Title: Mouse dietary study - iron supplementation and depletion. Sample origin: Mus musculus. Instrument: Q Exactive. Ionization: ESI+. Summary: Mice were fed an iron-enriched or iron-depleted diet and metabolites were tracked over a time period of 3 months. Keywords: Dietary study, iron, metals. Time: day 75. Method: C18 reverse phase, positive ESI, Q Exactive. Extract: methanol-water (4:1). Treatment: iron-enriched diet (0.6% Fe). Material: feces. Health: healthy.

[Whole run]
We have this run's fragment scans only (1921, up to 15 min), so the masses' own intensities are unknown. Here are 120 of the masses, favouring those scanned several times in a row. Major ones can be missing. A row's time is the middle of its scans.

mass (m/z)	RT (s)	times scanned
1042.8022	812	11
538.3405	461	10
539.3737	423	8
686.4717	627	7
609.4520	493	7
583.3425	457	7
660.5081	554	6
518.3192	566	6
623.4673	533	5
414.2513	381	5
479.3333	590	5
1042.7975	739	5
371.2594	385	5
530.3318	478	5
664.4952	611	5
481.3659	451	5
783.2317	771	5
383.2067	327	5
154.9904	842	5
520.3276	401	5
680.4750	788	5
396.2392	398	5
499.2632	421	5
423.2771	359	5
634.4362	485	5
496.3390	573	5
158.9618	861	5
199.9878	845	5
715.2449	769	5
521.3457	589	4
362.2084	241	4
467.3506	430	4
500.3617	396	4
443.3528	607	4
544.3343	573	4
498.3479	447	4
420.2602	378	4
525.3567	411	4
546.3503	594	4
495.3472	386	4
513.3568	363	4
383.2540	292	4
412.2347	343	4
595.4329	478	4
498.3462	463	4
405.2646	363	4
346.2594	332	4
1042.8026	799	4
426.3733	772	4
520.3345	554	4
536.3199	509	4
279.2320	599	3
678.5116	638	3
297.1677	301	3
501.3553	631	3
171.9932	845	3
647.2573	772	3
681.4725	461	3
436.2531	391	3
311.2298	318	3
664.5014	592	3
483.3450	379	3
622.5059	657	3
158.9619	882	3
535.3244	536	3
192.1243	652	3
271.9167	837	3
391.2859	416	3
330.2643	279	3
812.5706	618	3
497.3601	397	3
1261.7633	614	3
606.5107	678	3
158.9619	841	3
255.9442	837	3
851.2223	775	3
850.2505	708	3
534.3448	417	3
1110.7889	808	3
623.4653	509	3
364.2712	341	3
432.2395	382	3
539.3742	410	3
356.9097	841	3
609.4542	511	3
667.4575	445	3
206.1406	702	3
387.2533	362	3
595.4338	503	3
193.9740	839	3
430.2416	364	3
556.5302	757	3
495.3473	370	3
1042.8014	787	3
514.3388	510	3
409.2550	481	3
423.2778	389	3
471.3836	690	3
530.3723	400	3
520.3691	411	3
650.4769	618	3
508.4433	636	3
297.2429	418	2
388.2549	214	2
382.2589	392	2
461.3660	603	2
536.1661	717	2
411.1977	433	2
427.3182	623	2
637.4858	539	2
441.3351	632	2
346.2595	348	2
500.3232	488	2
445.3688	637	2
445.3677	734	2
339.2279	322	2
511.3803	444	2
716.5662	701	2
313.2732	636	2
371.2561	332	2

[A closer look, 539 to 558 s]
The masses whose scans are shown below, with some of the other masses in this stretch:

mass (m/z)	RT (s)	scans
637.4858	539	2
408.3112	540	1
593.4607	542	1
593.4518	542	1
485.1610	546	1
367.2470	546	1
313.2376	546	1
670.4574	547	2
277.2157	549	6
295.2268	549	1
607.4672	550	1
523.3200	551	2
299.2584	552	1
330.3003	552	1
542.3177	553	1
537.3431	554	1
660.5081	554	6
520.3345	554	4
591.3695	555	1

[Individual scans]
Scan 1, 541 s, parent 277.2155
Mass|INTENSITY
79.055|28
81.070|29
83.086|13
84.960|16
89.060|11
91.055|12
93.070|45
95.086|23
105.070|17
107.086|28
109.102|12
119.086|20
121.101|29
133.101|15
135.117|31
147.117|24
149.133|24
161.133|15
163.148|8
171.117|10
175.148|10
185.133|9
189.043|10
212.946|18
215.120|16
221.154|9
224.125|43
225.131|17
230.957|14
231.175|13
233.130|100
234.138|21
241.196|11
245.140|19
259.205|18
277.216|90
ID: The ion is C18H29O2+. Estimated probability 1.00.
Assigned peaks:
  m/z 79.055 C6H7+
  m/z 81.070 C6H9+
  m/z 83.086 C6H11+
  m/z 91.055 C7H7+
  m/z 93.070 C7H9+
  m/z 95.086 C7H11+
  m/z 105.070 C8H9+
  m/z 107.086 C8H11+
  m/z 109.102 C8H13+
  m/z 119.086 C9H11+
  m/z 121.101 C9H13+
  m/z 133.101 C10H13+
  m/z 135.117 C10H15+
  m/z 147.117 C11H15+
  m/z 149.133 C11H17+
  m/z 161.133 C12H17+
  m/z 163.148 C12H19+
  m/z 175.148 C13H19+
  m/z 221.154 C14H21O2+ (C4H8 lost)
  m/z 231.175 C16H23O+ (C2H6O lost)
  m/z 241.196 C18H25+ (2 H2O lost)
  m/z 277.216 precursor

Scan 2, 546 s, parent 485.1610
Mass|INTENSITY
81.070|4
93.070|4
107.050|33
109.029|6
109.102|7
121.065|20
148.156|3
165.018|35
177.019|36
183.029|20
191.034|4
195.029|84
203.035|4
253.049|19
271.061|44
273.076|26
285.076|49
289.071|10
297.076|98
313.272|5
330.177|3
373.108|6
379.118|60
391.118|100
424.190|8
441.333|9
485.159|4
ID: Likely formula C29H24O7 ([M+H]+, ion C29H25O7+). Estimated probability 1.00.
Assigned peaks:
  m/z 93.070 C7H9+
  m/z 107.050 C7H7O+
  m/z 109.029 C6H5O2+
  m/z 109.102 C8H13+
  m/z 121.065 C8H9O+
  m/z 165.018 C8H5O4+
  m/z 177.019 C9H5O4+
  m/z 183.029 C8H7O5+
  m/z 195.029 C9H7O5+
  m/z 271.061 C15H11O5+
  m/z 273.076 C15H13O5+
  m/z 285.076 C16H13O5+
  m/z 289.071 C15H13O6+
  m/z 297.076 C17H13O5+
  m/z 373.108 C23H17O5+
  m/z 379.118 C22H19O6+
  m/z 391.118 C23H19O6+ (C6H6O lost)
  m/z 485.159 precursor

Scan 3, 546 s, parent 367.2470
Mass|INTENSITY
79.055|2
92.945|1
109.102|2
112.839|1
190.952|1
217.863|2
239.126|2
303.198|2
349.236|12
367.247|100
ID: [M+Na]+ of C19H36O5; a weak lead is bempedoic acid, CC(C)(CCCCCC(O)CCCCCC(C)(C)C(=O)O)C(=O)O or something close to it. Estimated probability 0.55.
Assigned peaks:
  m/z 79.055 C6H7+
  m/z 109.102 C8H13+
  m/z 239.126 C11H20NaO4+
  m/z 349.236 C19H34NaO4+ (H2O lost)
  m/z 367.247 precursor

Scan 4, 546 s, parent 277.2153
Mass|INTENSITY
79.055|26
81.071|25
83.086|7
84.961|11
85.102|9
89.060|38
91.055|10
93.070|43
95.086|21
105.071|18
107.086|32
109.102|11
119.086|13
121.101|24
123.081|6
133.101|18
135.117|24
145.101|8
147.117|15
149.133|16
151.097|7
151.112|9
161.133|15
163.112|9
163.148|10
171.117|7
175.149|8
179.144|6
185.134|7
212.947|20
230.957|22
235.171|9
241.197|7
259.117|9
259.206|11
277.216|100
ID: The ion is C18H29O2+. Estimated probability 1.00.
Assigned peaks:
  m/z 79.055 C6H7+
  m/z 81.071 C6H9+
  m/z 83.086 C6H11+
  m/z 85.102 C6H13+
  m/z 91.055 C7H7+
  m/z 93.070 C7H9+
  m/z 95.086 C7H11+
  m/z 105.071 C8H9+
  m/z 107.086 C8H11+
  m/z 109.102 C8H13+
  m/z 119.086 C9H11+
  m/z 121.101 C9H13+
  m/z 123.081 C8H11O+
  m/z 133.101 C10H13+
  m/z 135.117 C10H15+
  m/z 145.101 C11H13+
  m/z 147.117 C11H15+
  m/z 149.133 C11H17+
  m/z 151.112 C10H15O+
  m/z 161.133 C12H17+
  m/z 163.112 C11H15O+
  m/z 163.148 C12H19+
  m/z 175.149 C13H19+
  m/z 179.144 C12H19O+ (C6H10O lost)
  m/z 235.171 C15H23O2+ (C3H6 lost)
  m/z 241.197 C18H25+ (2 H2O lost)
  m/z 259.206 C18H27O+ (H2O lost)
  m/z 277.216 precursor

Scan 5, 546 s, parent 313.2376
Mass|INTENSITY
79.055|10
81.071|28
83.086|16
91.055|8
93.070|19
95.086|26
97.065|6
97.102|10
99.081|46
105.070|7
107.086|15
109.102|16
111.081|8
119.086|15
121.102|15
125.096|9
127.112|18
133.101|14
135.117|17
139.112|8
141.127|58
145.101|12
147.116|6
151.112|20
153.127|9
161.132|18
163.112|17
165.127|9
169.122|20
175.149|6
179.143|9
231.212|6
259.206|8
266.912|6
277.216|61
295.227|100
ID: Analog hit: FA 18:2;O | [M+H]+ | delta +15.9949 | +O. Likely C18H32O4, observed as [M+H]+. Treat the relationship as a lead only.
Assigned peaks:
  m/z 79.055 C6H7+
  m/z 81.071 C6H9+
  m/z 83.086 C6H11+
  m/z 93.070 C7H9+
  m/z 95.086 C7H11+
  m/z 97.065 C6H9O+
  m/z 97.102 C7H13+
  m/z 99.081 C6H11O+
  m/z 105.070 C8H9+
  m/z 107.086 C8H11+
  m/z 109.102 C8H13+
  m/z 111.081 C7H11O+
  m/z 119.086 C9H11+
  m/z 121.102 C9H13+
  m/z 125.096 C8H13O+
  m/z 127.112 C8H15O+
  m/z 133.101 C10H13+
  m/z 135.117 C10H15+
  m/z 139.112 C9H15O+
  m/z 145.101 C11H13+
  m/z 151.112 C10H15O+
  m/z 153.127 C10H17O+
  m/z 161.132 C12H17+
  m/z 163.112 C11H15O+
  m/z 169.122 C10H17O2+
  m/z 179.143 C12H19O+
  m/z 259.206 C18H27O+ (3 H2O lost)
  m/z 277.216 C18H29O2+ (2 H2O lost)
  m/z 295.227 C18H31O3+ (H2O lost)

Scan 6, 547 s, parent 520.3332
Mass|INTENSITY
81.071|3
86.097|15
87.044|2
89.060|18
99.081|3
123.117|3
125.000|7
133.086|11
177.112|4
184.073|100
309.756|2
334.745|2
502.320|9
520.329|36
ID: By mass alone: 89.060 C4H9O2+, 86.097 C5H12N+. Often a marker: 89.060 (polyethylene glycol unit); isomers are possible. No formula scored well. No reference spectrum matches.

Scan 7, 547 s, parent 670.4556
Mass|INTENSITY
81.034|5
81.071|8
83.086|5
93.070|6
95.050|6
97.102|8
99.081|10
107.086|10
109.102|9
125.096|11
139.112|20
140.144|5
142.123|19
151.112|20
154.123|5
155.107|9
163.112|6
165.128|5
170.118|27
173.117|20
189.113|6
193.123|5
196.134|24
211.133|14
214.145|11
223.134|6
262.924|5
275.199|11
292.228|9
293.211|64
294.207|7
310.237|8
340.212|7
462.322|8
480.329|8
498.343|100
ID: By mass alone: 155.107 C9H15O2+, 140.144 C9H18N+, 109.102 C8H13+, 107.086 C8H11+, 99.081 C6H11O+, 97.102 C7H13+, 95.050 C6H7O+, 93.070 C7H9+, 83.086 C6H11+, 81.071 C6H9+, 81.034 C5H5O+. No formula scored well. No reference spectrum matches.

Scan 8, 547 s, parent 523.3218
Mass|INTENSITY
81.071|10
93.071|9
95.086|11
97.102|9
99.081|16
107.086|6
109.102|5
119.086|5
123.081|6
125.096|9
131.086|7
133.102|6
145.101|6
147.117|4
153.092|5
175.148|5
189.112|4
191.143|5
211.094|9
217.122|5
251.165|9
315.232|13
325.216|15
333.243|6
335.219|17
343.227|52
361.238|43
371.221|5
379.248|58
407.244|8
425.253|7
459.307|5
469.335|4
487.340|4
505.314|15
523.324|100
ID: Losses from the precursor: H2O to 505.314. Formula candidates: C24H47N2O10+ 0.51. If right, neutral C24H46N2O10, [M+H]+. Under C24H47N2O10+: fragment formulas: 505.314 C24H45N2O9+, 459.307 C23H43N2O7+, 425.253 C23H37O7+, 407.244 C23H35O6+, 379.248 C22H35O5+, 361.238 C22H33O4+, 343.227 C22H31O3+, 335.219 C15H31N2O6+, 333.243 C21H33O3+, 315.232 C21H31O2+, 251.165 C15H23O3+, 211.094 C6H15N2O6+, 189.112 C9H17O4+, 175.148 C13H19+, 153.092 C9H13O2+, 147.117 C11H15+, 145.101 C11H13+, 133.102 C10H13+, 131.086 C10H11+, 125.096 C8H13O+, 123.081 C8H11O+, 119.086 C9H11+, 109.102 C8H13+, 107.086 C8H11+, 99.081 C6H11O+, 97.102 C7H13+, 95.086 C7H11+, 93.071 C7H9+, 81.071 C6H9+. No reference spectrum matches.

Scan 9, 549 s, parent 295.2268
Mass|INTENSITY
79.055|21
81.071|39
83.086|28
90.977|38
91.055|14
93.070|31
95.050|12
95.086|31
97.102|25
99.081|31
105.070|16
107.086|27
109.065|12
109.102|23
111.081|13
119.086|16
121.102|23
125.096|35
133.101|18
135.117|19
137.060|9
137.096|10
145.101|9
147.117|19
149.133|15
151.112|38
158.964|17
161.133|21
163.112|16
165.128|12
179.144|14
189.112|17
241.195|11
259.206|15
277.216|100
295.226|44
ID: The ion is C18H31O3+. Estimated probability 1.00.
Assigned peaks:
  m/z 79.055 C6H7+
  m/z 81.071 C6H9+
  m/z 83.086 C6H11+
  m/z 91.055 C7H7+
  m/z 93.070 C7H9+
  m/z 95.050 C6H7O+
  m/z 95.086 C7H11+
  m/z 97.102 C7H13+
  m/z 99.081 C6H11O+
  m/z 105.070 C8H9+
  m/z 107.086 C8H11+
  m/z 109.065 C7H9O+
  m/z 109.102 C8H13+
  m/z 111.081 C7H11O+
  m/z 119.086 C9H11+
  m/z 121.102 C9H13+
  m/z 125.096 C8H13O+
  m/z 133.101 C10H13+
  m/z 135.117 C10H15+
  m/z 137.060 C8H9O2+
  m/z 137.096 C9H13O+
  m/z 145.101 C11H13+
  m/z 147.117 C11H15+
  m/z 149.133 C11H17+
  m/z 151.112 C10H15O+
  m/z 161.133 C12H17+
  m/z 163.112 C11H15O+
  m/z 165.128 C11H17O+
  m/z 179.144 C12H19O+
  m/z 241.195 C18H25+ (3 H2O lost)
  m/z 259.206 C18H27O+ (2 H2O lost)
  m/z 277.216 C18H29O2+ (H2O lost)
  m/z 295.226 precursor

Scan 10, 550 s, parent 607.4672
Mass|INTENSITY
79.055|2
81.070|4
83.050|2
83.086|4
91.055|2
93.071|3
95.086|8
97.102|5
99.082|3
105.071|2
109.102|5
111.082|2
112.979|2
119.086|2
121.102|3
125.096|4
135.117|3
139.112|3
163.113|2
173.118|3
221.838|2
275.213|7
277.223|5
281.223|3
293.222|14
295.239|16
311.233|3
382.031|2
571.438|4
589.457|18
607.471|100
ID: Losses from the precursor: H2O to 589.457. By mass alone: 173.118 C9H17O3+, 163.113 C11H15O+, 139.112 C9H15O+, 135.117 C10H15+, 121.102 C9H13+, 119.086 C9H11+, 111.082 C7H11O+, 109.102 C8H13+, 105.071 C8H9+, 97.102 C7H13+, 95.086 C7H11+, 93.071 C7H9+, 91.055 C7H7+, 83.086 C6H11+, 83.050 C5H7O+, 81.070 C6H9+, 79.055 C6H7+. No formula scored well. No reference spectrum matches.

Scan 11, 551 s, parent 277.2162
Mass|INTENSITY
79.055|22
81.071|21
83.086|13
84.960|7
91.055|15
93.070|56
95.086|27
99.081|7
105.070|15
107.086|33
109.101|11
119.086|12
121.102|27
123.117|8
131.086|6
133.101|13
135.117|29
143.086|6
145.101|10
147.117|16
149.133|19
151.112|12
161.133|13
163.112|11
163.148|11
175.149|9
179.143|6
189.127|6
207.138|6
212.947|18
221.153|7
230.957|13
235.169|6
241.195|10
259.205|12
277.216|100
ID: The ion is C18H29O2+. Estimated probability 1.00.
Assigned peaks:
  m/z 79.055 C6H7+
  m/z 81.071 C6H9+
  m/z 83.086 C6H11+
  m/z 91.055 C7H7+
  m/z 93.070 C7H9+
  m/z 95.086 C7H11+
  m/z 99.081 C6H11O+
  m/z 105.070 C8H9+
  m/z 107.086 C8H11+
  m/z 109.101 C8H13+
  m/z 119.086 C9H11+
  m/z 121.102 C9H13+
  m/z 123.117 C9H15+
  m/z 131.086 C10H11+
  m/z 133.101 C10H13+
  m/z 135.117 C10H15+
  m/z 143.086 C11H11+
  m/z 147.117 C11H15+
  m/z 149.133 C11H17+
  m/z 151.112 C10H15O+
  m/z 161.133 C12H17+
  m/z 163.112 C11H15O+
  m/z 163.148 C12H19+
  m/z 175.149 C13H19+
  m/z 179.143 C12H19O+ (C6H10O lost)
  m/z 207.138 C13H19O2+ (C5H10 lost)
  m/z 235.169 C15H23O2+ (C3H6 lost)
  m/z 277.216 precursor

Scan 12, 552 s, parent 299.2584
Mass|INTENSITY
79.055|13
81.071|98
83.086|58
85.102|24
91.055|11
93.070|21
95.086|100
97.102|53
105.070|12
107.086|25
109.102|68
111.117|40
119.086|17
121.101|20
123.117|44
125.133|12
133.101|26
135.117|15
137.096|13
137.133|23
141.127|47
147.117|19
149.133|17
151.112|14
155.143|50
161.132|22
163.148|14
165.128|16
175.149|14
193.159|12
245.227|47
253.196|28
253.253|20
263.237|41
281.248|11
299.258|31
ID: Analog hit: FA 18:2 | [M+H]+ | delta +18.0106 | +H2O. That gives C18H35O3+. Reads as water added: a hydrated form, or a less dehydrated ion of the same compound. Treat the relationship as a lead only.
Assigned peaks:
  m/z 81.071 C6H9+
  m/z 83.086 C6H11+
  m/z 85.102 C6H13+
  m/z 93.070 C7H9+
  m/z 95.086 C7H11+
  m/z 97.102 C7H13+
  m/z 105.070 C8H9+
  m/z 107.086 C8H11+
  m/z 109.102 C8H13+
  m/z 111.117 C8H15+
  m/z 119.086 C9H11+
  m/z 121.101 C9H13+
  m/z 123.117 C9H15+
  m/z 125.133 C9H17+
  m/z 133.101 C10H13+
  m/z 135.117 C10H15+
  m/z 137.096 C9H13O+
  m/z 137.133 C10H17+
  m/z 141.127 C9H17O+
  m/z 147.117 C11H15+
  m/z 149.133 C11H17+
  m/z 151.112 C10H15O+
  m/z 155.143 C10H19O+
  m/z 161.132 C12H17+
  m/z 163.148 C12H19+
  m/z 245.227 C18H29+ (3 H2O lost)
  m/z 263.237 C18H31O+ (2 H2O lost)
  m/z 281.248 C18H33O2+ (H2O lost)
  m/z 299.258 precursor

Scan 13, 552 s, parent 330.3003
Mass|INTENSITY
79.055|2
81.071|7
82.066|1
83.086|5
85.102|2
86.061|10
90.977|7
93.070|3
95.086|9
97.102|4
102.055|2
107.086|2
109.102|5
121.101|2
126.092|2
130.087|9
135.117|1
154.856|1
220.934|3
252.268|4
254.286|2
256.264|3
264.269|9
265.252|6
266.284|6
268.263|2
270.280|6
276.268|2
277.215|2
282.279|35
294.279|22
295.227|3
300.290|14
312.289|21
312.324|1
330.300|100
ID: The ion is C19H40NO3+. Estimated probability 0.99.
Assigned peaks:
  m/z 79.055 C6H7+
  m/z 81.071 C6H9+
  m/z 83.086 C6H11+
  m/z 85.102 C6H13+
  m/z 86.061 C4H8NO+
  m/z 93.070 C7H9+
  m/z 95.086 C7H11+
  m/z 97.102 C7H13+
  m/z 102.055 C4H8NO2+
  m/z 107.086 C8H11+
  m/z 109.102 C8H13+
  m/z 121.101 C9H13+
  m/z 126.092 C7H12NO+
  m/z 130.087 C6H12NO2+
  m/z 254.286 C17H36N+ (C2H4O3 lost)
  m/z 256.264 C16H34NO+ (C3H6O2 lost)
  m/z 264.269 C18H34N+
  m/z 265.252 C18H33O+
  m/z 266.284 C18H36N+ (CH2O2 + H2O lost)
  m/z 270.280 C17H36NO+ (C2H4O2 lost)
  m/z 282.279 C18H36NO+ (CH4O2 lost)
  m/z 294.279 C19H36NO+ (2 H2O lost)
  m/z 300.290 C18H38NO2+ (CH2O lost)
  m/z 330.300 precursor

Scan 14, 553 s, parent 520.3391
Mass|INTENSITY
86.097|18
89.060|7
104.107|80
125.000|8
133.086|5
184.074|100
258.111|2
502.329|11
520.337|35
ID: Lipid: LPC 18:2 (C26H50NO7P, [M+H]+). The chain is known only by its carbons and double bonds.
Assigned peaks:
  m/z 86.097 C5H12N+
  m/z 104.107 C5H14NO+
  m/z 125.000 C2H6O4P+
  m/z 184.074 C5H15NO4P+
  m/z 502.329 C26H49NO6P+ (H2O lost)
  m/z 520.337 precursor

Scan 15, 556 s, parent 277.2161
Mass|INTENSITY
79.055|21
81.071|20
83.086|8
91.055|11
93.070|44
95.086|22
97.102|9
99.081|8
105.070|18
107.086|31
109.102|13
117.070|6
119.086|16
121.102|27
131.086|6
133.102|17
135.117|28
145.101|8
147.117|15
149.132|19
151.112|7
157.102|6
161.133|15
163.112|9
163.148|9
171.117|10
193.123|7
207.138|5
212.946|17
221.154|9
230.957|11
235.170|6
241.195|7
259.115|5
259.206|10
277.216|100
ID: The ion is C18H29O2+. Estimated probability 1.00.
Assigned peaks:
  m/z 79.055 C6H7+
  m/z 81.071 C6H9+
  m/z 83.086 C6H11+
  m/z 91.055 C7H7+
  m/z 93.070 C7H9+
  m/z 95.086 C7H11+
  m/z 97.102 C7H13+
  m/z 99.081 C6H11O+
  m/z 105.070 C8H9+
  m/z 107.086 C8H11+
  m/z 109.102 C8H13+
  m/z 117.070 C9H9+
  m/z 119.086 C9H11+
  m/z 121.102 C9H13+
  m/z 131.086 C10H11+
  m/z 133.102 C10H13+
  m/z 135.117 C10H15+
  m/z 145.101 C11H13+
  m/z 147.117 C11H15+
  m/z 149.132 C11H17+
  m/z 151.112 C10H15O+
  m/z 161.133 C12H17+
  m/z 163.112 C11H15O+
  m/z 163.148 C12H19+
  m/z 193.123 C12H17O2+ (C6H12 lost)
  m/z 207.138 C13H19O2+ (C5H10 lost)
  m/z 221.154 C14H21O2+ (C4H8 lost)
  m/z 235.170 C15H23O2+ (C3H6 lost)
  m/z 241.195 C18H25+ (2 H2O lost)
  m/z 259.206 C18H27O+ (H2O lost)
  m/z 277.216 precursor

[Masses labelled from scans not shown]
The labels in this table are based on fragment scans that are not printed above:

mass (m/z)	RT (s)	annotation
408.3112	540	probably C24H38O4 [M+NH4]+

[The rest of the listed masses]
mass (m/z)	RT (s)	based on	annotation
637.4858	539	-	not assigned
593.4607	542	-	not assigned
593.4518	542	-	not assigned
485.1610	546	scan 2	probably C29H24O7 [M+H]+
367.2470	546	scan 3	tentatively bempedoic acid or an isomer, C19H36O5 [M+Na]+
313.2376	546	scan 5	probably C18H32O4 [M+H]+
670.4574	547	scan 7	not assigned
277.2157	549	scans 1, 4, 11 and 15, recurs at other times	C18H29O2+ (perhaps background, or a peak's tail)
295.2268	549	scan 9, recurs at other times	C18H31O3+ (perhaps background, or a peak's tail)
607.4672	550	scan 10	not assigned
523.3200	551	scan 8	not assigned
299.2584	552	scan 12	C18H35O3+
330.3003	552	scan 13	C19H40NO3+
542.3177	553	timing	probably [M+Na]+ of the molecule that gives 520.3345 (LPC 18:2)
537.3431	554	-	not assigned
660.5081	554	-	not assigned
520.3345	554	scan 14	LPC 18:2, C26H50NO7P [M+H]+
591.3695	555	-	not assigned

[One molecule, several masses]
- At 554 s, 2 masses probably come from one molecule, LPC 18:2 (C26H50NO7P): 520.3345 [M+H]+ and 542.3177 [M+Na]+.